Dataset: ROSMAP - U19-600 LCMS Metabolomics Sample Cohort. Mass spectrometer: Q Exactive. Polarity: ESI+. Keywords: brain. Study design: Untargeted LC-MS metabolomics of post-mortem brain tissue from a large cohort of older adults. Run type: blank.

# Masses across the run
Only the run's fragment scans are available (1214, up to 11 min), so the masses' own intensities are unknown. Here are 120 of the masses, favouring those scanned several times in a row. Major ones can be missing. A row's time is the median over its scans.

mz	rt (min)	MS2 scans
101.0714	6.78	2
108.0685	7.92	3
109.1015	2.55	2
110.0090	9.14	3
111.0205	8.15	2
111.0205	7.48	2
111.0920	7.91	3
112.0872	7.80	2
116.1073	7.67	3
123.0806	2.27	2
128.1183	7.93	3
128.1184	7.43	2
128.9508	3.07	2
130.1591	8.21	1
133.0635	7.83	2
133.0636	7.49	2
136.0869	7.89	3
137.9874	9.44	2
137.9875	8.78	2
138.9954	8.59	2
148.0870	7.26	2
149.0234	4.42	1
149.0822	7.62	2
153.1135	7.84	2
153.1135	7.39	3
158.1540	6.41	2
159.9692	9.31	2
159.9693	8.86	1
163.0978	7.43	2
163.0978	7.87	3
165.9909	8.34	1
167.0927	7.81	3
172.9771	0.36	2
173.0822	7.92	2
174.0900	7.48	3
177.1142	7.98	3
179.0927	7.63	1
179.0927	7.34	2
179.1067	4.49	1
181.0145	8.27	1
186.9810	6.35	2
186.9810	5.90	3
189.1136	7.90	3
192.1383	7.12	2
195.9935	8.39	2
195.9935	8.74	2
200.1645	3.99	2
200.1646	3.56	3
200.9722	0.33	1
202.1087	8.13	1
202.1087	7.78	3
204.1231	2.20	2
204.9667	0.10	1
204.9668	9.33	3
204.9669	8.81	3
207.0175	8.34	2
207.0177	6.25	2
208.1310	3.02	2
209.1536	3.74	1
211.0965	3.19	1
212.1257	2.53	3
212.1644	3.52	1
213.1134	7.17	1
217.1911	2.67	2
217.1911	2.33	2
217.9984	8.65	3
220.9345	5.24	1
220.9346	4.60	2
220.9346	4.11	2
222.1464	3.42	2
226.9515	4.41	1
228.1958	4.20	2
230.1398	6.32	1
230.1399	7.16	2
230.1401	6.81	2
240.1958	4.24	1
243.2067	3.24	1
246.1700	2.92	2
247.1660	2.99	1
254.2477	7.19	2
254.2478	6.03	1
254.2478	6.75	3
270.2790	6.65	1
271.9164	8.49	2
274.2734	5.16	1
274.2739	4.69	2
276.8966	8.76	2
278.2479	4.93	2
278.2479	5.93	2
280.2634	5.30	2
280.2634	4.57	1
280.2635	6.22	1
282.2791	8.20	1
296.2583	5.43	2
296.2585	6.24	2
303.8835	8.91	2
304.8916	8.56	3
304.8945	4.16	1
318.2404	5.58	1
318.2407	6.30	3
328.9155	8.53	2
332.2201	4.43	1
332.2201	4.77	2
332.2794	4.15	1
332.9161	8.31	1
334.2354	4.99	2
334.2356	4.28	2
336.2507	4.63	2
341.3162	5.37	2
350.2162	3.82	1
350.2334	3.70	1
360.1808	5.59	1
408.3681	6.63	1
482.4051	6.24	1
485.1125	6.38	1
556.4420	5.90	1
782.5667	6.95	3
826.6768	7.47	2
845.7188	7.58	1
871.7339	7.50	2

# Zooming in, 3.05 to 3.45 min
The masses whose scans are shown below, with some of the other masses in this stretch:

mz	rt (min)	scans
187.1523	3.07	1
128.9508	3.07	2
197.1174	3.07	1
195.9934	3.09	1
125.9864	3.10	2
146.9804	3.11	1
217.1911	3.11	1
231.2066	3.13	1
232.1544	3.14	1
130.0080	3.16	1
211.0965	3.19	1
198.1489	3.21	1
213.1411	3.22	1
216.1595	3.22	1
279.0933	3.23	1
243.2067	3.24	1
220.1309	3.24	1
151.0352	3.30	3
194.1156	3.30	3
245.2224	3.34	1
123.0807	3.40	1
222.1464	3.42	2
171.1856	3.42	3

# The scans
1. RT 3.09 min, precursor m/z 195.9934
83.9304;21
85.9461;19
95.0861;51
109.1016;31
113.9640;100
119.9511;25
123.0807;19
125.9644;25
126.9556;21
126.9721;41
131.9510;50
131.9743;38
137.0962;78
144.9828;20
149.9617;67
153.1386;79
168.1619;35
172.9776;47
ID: Reads as inorganic or metal-containing ion.

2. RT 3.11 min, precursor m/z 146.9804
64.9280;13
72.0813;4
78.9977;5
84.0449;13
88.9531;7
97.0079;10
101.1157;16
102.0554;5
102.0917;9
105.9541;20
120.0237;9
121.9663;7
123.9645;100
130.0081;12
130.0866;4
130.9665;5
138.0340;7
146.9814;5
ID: Reads as inorganic or metal-containing ion.

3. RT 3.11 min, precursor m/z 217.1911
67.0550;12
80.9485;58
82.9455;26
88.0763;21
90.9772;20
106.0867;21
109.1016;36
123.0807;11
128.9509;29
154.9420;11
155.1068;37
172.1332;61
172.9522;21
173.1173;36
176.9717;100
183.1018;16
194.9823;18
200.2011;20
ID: Ion formula probably C11H25N2O2+. Another ion of the same compound would help confirm this. Much of the strong signal is not assigned to this ion.

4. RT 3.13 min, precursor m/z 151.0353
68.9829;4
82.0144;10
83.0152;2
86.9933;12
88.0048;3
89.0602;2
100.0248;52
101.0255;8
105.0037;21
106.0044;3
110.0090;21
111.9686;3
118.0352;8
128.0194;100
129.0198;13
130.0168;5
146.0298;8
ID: Likely magnesium adduct ion: MgC5H7N2O2+.

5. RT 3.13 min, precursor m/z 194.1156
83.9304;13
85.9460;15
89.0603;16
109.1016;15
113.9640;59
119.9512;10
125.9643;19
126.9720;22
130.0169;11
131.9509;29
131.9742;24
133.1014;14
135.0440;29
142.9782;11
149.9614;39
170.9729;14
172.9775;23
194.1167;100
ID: Reads as inorganic or metal-containing ion. This scan alone may not settle the call.

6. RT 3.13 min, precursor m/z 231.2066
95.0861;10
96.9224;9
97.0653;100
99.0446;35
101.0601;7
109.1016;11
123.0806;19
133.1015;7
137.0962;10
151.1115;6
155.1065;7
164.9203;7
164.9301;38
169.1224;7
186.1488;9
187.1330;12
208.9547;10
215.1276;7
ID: Ion formula probably C12H27N2O2+.
Peaks:
  186.1488 C10H20NO2+ (C2H7N lost)
  123.0806 C8H11O+
  109.1016 C8H13+
  101.0601 C5H9O2+
  99.0446 C5H7O2+
  97.0653 C6H9O+
  95.0861 C7H11+

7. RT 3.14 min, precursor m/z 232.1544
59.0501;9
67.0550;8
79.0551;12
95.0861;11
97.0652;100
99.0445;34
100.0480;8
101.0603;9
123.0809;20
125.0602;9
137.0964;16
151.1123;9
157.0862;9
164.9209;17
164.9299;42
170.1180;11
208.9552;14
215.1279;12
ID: Likely formula C11H18O4 ([M+NH4]+, ion C11H22NO4+).
Peaks:
  215.1279 C11H19O4+ (NH3 lost)
  170.1180 C9H16NO2+ (C2H6O2 lost)
  157.0862 C8H13O3+ (C3H9NO lost)
  151.1123 C10H15O+
  137.0964 C9H13O+
  125.0602 C7H9O2+
  123.0809 C8H11O+
  101.0603 C5H9O2+
  99.0445 C5H7O2+
  97.0652 C6H9O+
  95.0861 C7H11+
  79.0551 C6H7+
  67.0550 C5H7+
  59.0501 C3H7O+

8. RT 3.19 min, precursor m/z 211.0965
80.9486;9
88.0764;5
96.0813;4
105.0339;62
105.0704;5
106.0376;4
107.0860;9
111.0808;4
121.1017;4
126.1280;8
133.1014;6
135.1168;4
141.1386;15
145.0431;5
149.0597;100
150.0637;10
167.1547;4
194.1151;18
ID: [M+H]+ of C11H14O4; best candidate, uncertain: 2-(2-Hydroxyethoxy)ethyl benzoate, O=C(OCCOCCO)c1ccccc1. Class: Benzene and substituted derivatives.
Chance of each structure for C11H14O4 [M+H]+:
  2-(2-Hydroxyethoxy)ethyl benzoate, O=C(OCCOCCO)c1ccccc1, p=0.60
  something else, p=0.40
Peaks:
  149.0597 C9H9O2+ (C2H6O2 lost)
  133.1014 C10H13+ (CH2O4 lost)
  107.0860 C8H11+
  105.0704 C8H9+
  105.0339 C7H5O+

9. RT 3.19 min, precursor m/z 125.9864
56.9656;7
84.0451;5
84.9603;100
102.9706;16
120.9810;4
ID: Likely calcium adduct ion: CaC3H4NO2+.

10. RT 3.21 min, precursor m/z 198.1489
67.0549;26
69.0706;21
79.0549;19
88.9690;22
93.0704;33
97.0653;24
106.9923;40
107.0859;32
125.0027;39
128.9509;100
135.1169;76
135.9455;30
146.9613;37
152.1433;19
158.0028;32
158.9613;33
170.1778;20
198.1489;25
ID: Ion formula probably C11H20NO2+. Much of the strong signal is not assigned to this ion.

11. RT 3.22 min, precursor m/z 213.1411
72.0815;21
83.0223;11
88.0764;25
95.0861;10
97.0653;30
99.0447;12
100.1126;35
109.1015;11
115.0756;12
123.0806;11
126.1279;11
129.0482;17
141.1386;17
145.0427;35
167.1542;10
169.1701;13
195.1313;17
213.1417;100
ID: Neutral losses: H2O to 195.1313.

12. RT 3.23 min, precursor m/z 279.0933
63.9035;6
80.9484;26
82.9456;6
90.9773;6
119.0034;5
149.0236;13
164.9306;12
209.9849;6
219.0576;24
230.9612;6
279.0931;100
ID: The ion is C18H16OP+. This scan alone may not settle the call.

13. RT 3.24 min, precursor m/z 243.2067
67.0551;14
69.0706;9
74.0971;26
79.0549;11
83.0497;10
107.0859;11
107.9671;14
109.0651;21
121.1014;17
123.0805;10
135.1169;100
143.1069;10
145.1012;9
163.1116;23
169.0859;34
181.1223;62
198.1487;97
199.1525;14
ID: Neutral losses: C2H7N to 198.1487. Formula candidates: C13H27N2O2+ 0.31.

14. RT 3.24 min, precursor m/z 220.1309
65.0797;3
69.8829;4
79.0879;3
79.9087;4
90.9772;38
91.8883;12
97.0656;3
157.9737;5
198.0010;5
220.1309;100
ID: Reads as inorganic or metal-containing ion. This scan alone may not settle the call.

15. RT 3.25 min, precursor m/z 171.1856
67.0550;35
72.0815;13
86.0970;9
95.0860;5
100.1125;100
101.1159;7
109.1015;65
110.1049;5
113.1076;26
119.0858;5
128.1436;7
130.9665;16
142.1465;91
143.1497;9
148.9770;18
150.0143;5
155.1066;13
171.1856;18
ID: Likely formula C10H22N2 ([M+H]+, ion C10H23N2+).
Peaks:
  171.1856 precursor
  128.1436 C8H18N+ (C2H5N lost)
  113.1076 C6H13N2+ (C4H10 lost)
  100.1125 C6H14N+ (C4H9N lost)
  86.0970 C5H12N+ (C5H11N lost)
  72.0815 C4H10N+ (C6H13N lost)
  67.0550 C5H7+

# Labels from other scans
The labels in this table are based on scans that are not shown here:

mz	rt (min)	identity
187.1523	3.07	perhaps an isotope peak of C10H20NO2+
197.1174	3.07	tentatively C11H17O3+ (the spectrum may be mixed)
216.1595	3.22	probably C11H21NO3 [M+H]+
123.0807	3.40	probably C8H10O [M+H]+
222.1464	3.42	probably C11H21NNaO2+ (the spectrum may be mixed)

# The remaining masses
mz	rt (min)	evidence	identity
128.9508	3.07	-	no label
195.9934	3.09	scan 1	probably an inorganic or metal-containing ion
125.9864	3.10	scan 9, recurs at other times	probably a calcium adduct ion (perhaps background, or a peak's tail)
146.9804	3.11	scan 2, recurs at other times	probably an inorganic or metal-containing ion (perhaps background, or a peak's tail)
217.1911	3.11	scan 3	tentatively C11H25N2O2+ (the spectrum may be mixed)
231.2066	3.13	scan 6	tentatively C12H27N2O2+
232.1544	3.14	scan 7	probably C11H18O4 [M+NH4]+
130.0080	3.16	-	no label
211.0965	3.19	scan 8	tentatively 2-(2-Hydroxyethoxy)ethyl benzoate, C11H14O4 [M+H]+, usually a lab contaminant
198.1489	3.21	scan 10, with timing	probably [M+H-H2O]+ of the molecule that gives 216.1595 (C11H21NO3)
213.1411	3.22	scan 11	no label
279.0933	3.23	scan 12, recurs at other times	probably C18H16OP+ (perhaps background, or a peak's tail)
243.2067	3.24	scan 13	no label
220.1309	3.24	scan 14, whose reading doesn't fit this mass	no label
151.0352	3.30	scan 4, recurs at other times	probably a magnesium adduct ion (perhaps background, or a peak's tail)
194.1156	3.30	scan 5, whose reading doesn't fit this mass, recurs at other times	no label (perhaps background, or a peak's tail)
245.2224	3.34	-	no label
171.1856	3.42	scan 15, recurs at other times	probably C10H22N2 [M+H]+ (perhaps background, or a peak's tail)

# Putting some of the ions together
- At 3.22 min, 2 masses probably come from one molecule, C11H21NO3: 216.1595 [M+H]+ and 198.1489 [M+H-H2O]+.